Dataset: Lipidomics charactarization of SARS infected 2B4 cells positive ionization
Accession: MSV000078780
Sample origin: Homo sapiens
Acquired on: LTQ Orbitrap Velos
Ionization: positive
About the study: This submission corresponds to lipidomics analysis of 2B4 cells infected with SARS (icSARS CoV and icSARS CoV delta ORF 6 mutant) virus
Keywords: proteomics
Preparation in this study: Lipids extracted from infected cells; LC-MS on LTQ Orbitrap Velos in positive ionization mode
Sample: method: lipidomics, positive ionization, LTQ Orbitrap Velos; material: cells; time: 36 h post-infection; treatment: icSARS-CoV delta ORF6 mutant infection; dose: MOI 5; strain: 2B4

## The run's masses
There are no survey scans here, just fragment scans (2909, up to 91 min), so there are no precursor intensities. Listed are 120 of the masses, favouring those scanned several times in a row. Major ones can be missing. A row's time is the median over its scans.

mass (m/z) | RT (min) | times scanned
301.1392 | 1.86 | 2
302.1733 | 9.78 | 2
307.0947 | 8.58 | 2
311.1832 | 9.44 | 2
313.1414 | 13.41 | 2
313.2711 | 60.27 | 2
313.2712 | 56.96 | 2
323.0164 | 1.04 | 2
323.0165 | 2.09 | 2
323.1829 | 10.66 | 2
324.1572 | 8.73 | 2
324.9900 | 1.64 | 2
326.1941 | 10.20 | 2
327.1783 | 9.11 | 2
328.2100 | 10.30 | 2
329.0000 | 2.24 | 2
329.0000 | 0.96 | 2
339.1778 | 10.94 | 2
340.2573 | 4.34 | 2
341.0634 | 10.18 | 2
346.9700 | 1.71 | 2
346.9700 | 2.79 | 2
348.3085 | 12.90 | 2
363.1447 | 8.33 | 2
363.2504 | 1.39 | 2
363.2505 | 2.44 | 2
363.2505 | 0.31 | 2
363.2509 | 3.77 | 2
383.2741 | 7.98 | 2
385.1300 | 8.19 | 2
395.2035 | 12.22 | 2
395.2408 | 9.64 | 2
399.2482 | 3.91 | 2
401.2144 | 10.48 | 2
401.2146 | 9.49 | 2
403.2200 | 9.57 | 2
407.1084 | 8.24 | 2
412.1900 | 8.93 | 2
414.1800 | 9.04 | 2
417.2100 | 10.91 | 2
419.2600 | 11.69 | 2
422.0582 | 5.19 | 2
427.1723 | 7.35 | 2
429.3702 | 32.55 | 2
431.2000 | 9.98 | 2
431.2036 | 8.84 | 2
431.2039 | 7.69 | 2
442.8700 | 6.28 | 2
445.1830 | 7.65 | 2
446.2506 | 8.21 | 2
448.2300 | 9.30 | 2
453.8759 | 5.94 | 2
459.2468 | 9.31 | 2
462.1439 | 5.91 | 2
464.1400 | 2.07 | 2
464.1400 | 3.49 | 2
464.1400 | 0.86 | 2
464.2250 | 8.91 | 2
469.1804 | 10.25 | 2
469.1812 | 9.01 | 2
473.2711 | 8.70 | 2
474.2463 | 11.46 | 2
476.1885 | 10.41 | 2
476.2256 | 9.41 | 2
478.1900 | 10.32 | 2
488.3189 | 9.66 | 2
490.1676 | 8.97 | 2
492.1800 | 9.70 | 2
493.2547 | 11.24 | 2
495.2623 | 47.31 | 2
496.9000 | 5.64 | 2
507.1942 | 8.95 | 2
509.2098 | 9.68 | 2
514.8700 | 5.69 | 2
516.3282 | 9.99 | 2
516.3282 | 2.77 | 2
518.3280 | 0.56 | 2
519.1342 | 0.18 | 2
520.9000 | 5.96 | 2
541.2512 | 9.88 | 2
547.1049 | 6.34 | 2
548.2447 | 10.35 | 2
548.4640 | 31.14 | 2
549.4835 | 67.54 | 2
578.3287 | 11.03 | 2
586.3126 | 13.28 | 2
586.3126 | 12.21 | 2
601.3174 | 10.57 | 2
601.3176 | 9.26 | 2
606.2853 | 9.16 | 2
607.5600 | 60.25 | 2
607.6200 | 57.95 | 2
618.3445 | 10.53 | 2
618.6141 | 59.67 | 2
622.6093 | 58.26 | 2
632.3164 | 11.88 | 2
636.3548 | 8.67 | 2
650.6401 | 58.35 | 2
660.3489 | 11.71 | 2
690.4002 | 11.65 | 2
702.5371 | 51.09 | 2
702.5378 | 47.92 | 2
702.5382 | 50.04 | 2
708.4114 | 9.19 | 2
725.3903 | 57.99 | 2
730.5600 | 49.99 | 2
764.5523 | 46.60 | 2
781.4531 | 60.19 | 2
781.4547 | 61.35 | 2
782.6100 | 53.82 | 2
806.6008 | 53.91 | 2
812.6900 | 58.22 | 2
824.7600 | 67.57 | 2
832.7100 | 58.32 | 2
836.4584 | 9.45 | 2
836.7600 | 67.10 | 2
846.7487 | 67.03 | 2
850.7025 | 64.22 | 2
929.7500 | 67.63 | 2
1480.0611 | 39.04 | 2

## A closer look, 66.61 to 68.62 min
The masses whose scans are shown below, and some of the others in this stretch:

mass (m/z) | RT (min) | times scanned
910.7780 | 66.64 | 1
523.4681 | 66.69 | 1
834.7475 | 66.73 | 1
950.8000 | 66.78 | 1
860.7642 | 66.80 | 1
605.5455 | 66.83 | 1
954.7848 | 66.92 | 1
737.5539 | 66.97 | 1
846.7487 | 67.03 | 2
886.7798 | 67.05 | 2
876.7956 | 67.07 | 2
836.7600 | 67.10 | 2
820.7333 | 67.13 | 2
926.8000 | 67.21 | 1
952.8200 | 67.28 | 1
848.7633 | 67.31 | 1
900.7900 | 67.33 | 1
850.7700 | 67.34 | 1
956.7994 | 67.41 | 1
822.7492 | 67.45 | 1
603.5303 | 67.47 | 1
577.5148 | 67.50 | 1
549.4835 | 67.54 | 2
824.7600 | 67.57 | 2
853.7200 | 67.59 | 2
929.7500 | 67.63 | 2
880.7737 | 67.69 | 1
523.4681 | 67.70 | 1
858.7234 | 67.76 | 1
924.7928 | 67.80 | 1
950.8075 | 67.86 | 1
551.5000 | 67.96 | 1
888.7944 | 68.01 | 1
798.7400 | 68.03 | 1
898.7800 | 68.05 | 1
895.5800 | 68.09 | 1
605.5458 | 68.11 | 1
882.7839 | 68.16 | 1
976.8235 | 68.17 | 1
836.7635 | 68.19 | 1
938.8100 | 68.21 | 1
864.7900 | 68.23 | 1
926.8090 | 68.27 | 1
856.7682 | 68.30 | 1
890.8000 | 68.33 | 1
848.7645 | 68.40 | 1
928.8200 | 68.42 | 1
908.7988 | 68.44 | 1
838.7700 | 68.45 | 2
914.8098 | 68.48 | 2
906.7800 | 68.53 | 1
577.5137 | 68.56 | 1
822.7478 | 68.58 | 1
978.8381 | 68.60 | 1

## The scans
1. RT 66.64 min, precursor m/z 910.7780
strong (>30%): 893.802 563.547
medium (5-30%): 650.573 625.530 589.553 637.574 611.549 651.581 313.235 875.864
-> Best ion formula, uncertain: C58H104NO6+. This scan alone may not settle the call. Estimated probability 0.72.
Peaks:
- 313.235 C18H33O4+
- 563.547 C41H71+
- 589.553 C39H73O3+
- 625.530 C38H73O6+
- 637.574 C40H77O5+
- 650.573 C40H76NO5+
- 651.581 C41H79O5+

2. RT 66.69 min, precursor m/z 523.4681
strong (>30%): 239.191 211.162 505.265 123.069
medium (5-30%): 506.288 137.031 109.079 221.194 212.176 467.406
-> Best ion formula, uncertain: C33H63O4+. This scan alone may not settle the call.

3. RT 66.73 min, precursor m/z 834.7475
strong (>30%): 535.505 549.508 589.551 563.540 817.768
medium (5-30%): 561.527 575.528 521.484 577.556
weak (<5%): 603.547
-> Best ion formula, uncertain: C52H100NO6+. This scan alone may not settle the call. Estimated probability 0.69.
Peaks:
- 521.484 C34H65O3+
- 535.505 C35H67O3+
- 561.527 C37H69O3+
- 563.540 C37H71O3+
- 575.528 C34H71O6+
- 577.556 C38H73O3+
- 589.551 C39H73O3+
- 603.547 C36H75O6+

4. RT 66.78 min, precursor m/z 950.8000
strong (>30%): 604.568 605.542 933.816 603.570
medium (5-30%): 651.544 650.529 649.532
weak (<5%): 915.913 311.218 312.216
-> Best ion formula, uncertain: C61H108NO6+. This scan alone may not settle the call. Estimated probability 0.81.
Peaks:
- 311.218 C18H31O4+
- 312.216 C17H30NO4+
- 603.570 C40H75O3+
- 604.568 C39H74NO3+
- 605.542 C39H73O4+
- 649.532 C40H73O6+
- 650.529 C39H72NO6+

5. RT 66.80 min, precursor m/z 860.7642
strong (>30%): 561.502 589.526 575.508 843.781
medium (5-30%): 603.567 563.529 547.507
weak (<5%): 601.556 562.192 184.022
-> Best ion formula, uncertain: C54H102NO6+. This scan alone may not settle the call. Estimated probability 0.80.
Peaks:
- 184.022 C7H6NO5+
- 547.507 C36H67O3+
- 561.502 C33H69O6+
- 601.556 C40H73O3+
- 603.567 C40H75O3+

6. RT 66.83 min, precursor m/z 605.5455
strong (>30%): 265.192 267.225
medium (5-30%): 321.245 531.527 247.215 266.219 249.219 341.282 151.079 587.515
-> The ion is C39H73O4+. This scan alone may not settle the call.

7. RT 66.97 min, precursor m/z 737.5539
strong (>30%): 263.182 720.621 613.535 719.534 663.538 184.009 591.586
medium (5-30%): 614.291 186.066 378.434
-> Best ion formula, uncertain: C42H78N2O6P+. This scan alone may not settle the call.

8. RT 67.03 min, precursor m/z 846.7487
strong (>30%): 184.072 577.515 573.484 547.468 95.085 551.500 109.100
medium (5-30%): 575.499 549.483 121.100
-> Lipid: TG 50:3 (C53H96O6, [M+NH4]+). Only the total of carbons and double bonds is known.
Peaks:
- 95.085 C7H11+
- 109.100 C8H13+
- 121.100 C9H13+
- 547.468 C35H63O4+
- 549.483 C35H65O4+
- 551.500 C35H67O4+
- 573.484 C37H65O4+
- 575.499 C37H67O4+
- 577.515 C37H69O4+

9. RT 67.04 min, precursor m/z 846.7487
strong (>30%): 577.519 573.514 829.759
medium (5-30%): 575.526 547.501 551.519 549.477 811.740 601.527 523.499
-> Best ion formula, uncertain: C53H100NO6+. Estimated probability 0.63.
Peaks:
- 547.501 C36H67O3+
- 575.526 C34H71O6+
- 577.519 C37H69O4+

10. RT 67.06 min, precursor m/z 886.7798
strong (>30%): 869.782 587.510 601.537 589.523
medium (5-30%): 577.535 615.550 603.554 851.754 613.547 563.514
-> Best ion formula, uncertain: C56H104NO6+. This scan alone may not settle the call. Estimated probability 0.82.
Peaks:
- 601.537 C36H73O6+
- 603.554 C36H75O6+
- 613.547 C41H73O3+
- 615.550 C37H75O6+

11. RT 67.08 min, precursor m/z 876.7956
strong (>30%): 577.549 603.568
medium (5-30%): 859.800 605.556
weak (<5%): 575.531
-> Best ion formula, uncertain: C55H106NO6+.
Peaks:
- 575.531 C38H71O3+
- 577.549 C38H73O3+
- 603.568 C40H75O3+

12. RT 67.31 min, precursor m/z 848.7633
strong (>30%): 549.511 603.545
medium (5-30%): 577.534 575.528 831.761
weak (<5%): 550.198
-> Best ion formula, uncertain: C53H102NO6+. Estimated probability 0.77.

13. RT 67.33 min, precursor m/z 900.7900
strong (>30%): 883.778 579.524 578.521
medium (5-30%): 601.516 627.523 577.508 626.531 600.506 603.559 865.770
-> Best ion formula, uncertain: C57H106NO6+. Estimated probability 0.75.
Peaks:
- 601.516 C39H69O4+
- 603.559 C36H75O6+
- 626.531 C37H72NO6+
- 883.778 C57H103O6+

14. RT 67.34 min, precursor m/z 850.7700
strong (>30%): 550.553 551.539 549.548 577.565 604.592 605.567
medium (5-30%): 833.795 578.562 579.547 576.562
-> Best ion formula, uncertain: C53H102NO6+. What was isolated is the M+2 isotope of that ion. Estimated probability 0.57.

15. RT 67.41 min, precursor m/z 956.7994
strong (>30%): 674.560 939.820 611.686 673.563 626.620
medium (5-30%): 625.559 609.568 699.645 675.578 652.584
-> Best ion formula, uncertain: C63H106NO5+. This scan alone may not settle the call. Estimated probability 0.72.
Peaks:
- 626.620 C43H80NO+
- 699.645 C50H83O+

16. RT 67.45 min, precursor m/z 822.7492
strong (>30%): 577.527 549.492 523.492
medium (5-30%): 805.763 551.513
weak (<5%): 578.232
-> The ion is C51H100NO6+.

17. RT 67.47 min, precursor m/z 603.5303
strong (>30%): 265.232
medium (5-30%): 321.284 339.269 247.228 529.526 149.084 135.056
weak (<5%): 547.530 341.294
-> Best ion formula, uncertain: C39H71O4+. This scan alone may not settle the call.

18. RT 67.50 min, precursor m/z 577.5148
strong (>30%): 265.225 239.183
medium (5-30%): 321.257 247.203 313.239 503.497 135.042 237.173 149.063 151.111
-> The ion is C37H69O4+. This scan alone may not settle the call.

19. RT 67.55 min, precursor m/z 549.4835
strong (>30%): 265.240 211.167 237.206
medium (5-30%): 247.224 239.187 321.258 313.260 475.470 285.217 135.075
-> The ion is C35H65O4+. This scan alone may not settle the call.

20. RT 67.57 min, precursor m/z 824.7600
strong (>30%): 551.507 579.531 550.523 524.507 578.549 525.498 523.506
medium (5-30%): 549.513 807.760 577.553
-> Best ion formula, uncertain: C51H100NO6+. What was isolated is the M+2 isotope of that ion. Estimated probability 0.52.

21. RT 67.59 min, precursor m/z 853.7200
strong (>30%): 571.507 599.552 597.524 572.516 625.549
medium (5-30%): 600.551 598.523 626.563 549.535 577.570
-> Likely formula C53H98O6 ([M+Na]+, ion C53H98NaO6+). This scan alone may not settle the call. Estimated probability 0.89.
Peaks:
- 599.552 C37H75O5+

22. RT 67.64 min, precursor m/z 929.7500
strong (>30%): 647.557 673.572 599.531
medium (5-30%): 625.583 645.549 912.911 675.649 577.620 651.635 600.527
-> Best ion formula, uncertain: C59H102NaO6+.
Peaks:
- 577.620 C40H81O+

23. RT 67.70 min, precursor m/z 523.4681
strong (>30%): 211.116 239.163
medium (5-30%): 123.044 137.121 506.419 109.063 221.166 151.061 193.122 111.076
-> The ion is C33H63O4+. Estimated probability 0.94. Class: Glycerolipids. This scan alone may not settle the call.
Peaks:
- 109.063 C7H9O+
- 123.044 C7H7O2+
- 193.122 C12H17O2+
- 239.163 C14H23O3+

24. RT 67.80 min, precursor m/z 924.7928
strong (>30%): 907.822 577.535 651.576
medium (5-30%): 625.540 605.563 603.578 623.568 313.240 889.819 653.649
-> Best ion formula, uncertain: C59H106NO6+. Estimated probability 0.61.
Peaks:
- 577.535 C41H69O+
- 603.578 C44H75+
- 605.563 C43H73O+
- 623.568 C43H75O2+
- 625.540 C38H73O6+
- 653.649 C46H85O+

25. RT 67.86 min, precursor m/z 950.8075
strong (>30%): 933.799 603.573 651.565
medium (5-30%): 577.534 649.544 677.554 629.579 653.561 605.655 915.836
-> Best ion formula, uncertain: C61H108NO6+. Estimated probability 0.85.
Peaks:
- 577.534 C41H69O+
- 603.573 C40H75O3+
- 605.655 C42H85O+
- 629.579 C42H77O3+
- 649.544 C44H73O3+
- 651.565 C44H75O3+
- 653.561 C40H77O6+

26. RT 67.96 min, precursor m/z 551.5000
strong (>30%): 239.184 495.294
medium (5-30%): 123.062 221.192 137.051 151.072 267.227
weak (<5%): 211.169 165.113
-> The ion is C35H67O4+. This scan alone may not settle the call.

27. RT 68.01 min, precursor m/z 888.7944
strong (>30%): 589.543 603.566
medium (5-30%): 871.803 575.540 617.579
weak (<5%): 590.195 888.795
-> Best ion formula, uncertain: C56H106NO6+. This scan alone may not settle the call. Estimated probability 0.68.
Peaks:
- 575.540 C38H71O3+
- 589.543 C35H73O6+
- 603.566 C40H75O3+
- 617.579 C41H77O3+
- 888.795 precursor

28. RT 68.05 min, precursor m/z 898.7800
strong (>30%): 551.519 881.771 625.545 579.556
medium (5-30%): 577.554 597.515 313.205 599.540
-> Best ion formula, uncertain: C57H104NO6+. Estimated probability 0.90. Class: Glycerolipids. This scan alone may not settle the call.
Peaks:
- 551.519 C39H67O+
- 577.554 C38H73O3+
- 597.515 C40H69O3+
- 599.540 C40H71O3+
- 625.545 C42H73O3+

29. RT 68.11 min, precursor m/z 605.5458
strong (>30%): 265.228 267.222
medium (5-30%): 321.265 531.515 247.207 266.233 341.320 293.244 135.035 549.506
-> Best ion formula, uncertain: C39H73O4+. This scan alone may not settle the call.

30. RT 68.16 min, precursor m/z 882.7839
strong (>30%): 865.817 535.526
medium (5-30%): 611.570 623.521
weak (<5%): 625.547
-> Best ion formula, uncertain: C57H104NO5+. This scan alone may not settle the call. Much of the strong signal is not assigned to this ion.

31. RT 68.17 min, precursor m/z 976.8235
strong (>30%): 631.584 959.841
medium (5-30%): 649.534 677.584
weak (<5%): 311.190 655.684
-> Best ion formula, uncertain: C63H110NO6+.
Peaks:
- 649.534 C40H73O6+
- 677.584 C46H77O3+

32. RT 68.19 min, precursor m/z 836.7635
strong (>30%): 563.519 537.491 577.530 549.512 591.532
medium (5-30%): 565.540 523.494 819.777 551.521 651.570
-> Best ion formula, uncertain: C52H102NO6+. This scan alone may not settle the call. Estimated probability 0.80.
Peaks:
- 537.491 C34H65O4+
- 591.532 C38H71O4+

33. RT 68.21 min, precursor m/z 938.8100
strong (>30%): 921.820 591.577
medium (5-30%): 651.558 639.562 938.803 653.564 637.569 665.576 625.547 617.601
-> Best ion formula, uncertain: C60H108NO6+.

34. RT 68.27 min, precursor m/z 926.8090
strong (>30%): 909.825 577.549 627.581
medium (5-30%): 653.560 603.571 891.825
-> Best ion formula, uncertain: C59H108NO6+. Much of the strong signal is not assigned to this ion.

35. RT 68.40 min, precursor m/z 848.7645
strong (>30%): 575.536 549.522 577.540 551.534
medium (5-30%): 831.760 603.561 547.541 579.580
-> Best ion formula, uncertain: C53H102NO6+. Estimated probability 0.79. Class: Glycerolipids.
Peaks:
- 547.541 C37H71O2+
- 549.522 C36H69O3+
- 551.534 C36H71O3+
- 575.536 C38H71O3+
- 603.561 C40H75O3+

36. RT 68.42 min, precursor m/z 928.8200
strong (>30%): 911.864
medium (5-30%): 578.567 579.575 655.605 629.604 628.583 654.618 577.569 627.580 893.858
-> Best ion formula, uncertain: C59H108NO6+. What was isolated is the M+2 isotope of that ion.

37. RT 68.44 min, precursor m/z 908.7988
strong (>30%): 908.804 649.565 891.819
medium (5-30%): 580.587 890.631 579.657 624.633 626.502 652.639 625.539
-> Best ion formula, uncertain: C59H106NO5+. This scan alone may not settle the call. Estimated probability 0.69.
Peaks:
- 652.639 C45H82NO+
- 908.804 precursor

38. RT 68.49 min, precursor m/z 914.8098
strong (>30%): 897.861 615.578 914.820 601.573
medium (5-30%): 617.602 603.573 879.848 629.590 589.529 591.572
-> Best ion formula, uncertain: C58H108NO6+. Estimated probability 0.58.
Peaks:
- 591.572 C39H75O3+
- 601.573 C37H77O5+
- 603.573 C40H75O3+
- 914.820 precursor

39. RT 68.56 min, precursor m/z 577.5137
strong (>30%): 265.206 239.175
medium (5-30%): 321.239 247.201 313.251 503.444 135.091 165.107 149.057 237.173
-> Best ion formula, uncertain: C37H69O4+. This scan alone may not settle the call.

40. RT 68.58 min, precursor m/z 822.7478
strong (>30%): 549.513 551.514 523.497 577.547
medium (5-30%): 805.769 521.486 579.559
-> Best ion formula, uncertain: C51H100NO6+. Estimated probability 0.58.
Peaks:
- 521.486 C34H65O3+
- 577.547 C38H73O3+

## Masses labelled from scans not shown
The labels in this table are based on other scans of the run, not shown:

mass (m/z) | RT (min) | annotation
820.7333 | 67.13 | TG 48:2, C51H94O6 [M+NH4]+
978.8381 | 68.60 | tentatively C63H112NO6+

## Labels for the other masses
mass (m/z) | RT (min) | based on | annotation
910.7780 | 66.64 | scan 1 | tentatively C58H104NO6+
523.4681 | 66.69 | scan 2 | tentatively C33H63O4+
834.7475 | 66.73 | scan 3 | tentatively C52H100NO6+
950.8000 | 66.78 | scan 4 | tentatively C61H108NO6+
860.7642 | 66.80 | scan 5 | tentatively C54H102NO6+
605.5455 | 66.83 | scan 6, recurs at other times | probably C39H73O4+ (perhaps background, or a peak's tail)
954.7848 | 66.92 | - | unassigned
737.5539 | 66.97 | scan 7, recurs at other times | tentatively C42H78N2O6P+ (perhaps background, or a peak's tail)
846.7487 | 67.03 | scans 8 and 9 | TG 50:3, C53H96O6 [M+NH4]+
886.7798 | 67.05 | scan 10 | tentatively C56H104NO6+
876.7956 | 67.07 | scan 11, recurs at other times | tentatively C55H106NO6+ (perhaps background, or a peak's tail)
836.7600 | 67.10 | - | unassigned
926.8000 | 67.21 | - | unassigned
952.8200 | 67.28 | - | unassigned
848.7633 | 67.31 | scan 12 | tentatively C53H102NO6+
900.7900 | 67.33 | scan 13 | tentatively C57H106NO6+
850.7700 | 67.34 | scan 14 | perhaps an isotope peak of C53H102NO6+
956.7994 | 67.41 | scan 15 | tentatively C63H106NO5+
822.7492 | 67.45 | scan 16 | probably C51H100NO6+
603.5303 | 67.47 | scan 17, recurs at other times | tentatively C39H71O4+ (perhaps background, or a peak's tail)
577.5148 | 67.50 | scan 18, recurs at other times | probably C37H69O4+ (perhaps background, or a peak's tail)
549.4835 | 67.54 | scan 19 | probably C35H65O4+
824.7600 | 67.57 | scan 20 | perhaps an isotope peak of C51H100NO6+
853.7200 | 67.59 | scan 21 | probably C53H98O6 [M+Na]+
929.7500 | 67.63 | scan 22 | tentatively C59H102NaO6+
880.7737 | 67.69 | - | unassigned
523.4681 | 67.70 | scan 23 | probably C33H63O4+
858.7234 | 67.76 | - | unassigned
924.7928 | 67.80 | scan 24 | tentatively C59H106NO6+
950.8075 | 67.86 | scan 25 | tentatively C61H108NO6+
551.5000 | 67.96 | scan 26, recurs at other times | probably C35H67O4+ (perhaps background, or a peak's tail)
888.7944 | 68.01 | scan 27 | tentatively C56H106NO6+
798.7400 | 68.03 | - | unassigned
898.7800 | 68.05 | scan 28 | tentatively C57H104NO6+
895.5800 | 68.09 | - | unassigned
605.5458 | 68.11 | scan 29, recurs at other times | tentatively C39H73O4+ (perhaps background, or a peak's tail)
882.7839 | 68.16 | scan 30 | tentatively C57H104NO5+ (the spectrum may be mixed)
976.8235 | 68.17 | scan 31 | tentatively C63H110NO6+
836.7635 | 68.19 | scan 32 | tentatively C52H102NO6+
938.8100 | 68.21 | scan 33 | tentatively C60H108NO6+
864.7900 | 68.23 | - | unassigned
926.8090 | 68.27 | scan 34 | tentatively C59H108NO6+ (the spectrum may be mixed)
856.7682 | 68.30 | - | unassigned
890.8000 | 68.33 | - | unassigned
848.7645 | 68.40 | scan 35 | tentatively C53H102NO6+
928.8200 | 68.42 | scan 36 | perhaps an isotope peak of C59H108NO6+
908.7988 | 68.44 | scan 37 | tentatively C59H106NO5+
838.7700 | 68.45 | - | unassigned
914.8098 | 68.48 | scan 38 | tentatively C58H108NO6+
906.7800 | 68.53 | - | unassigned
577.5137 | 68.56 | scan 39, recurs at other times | tentatively C37H69O4+ (perhaps background, or a peak's tail)
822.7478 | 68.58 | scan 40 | tentatively C51H100NO6+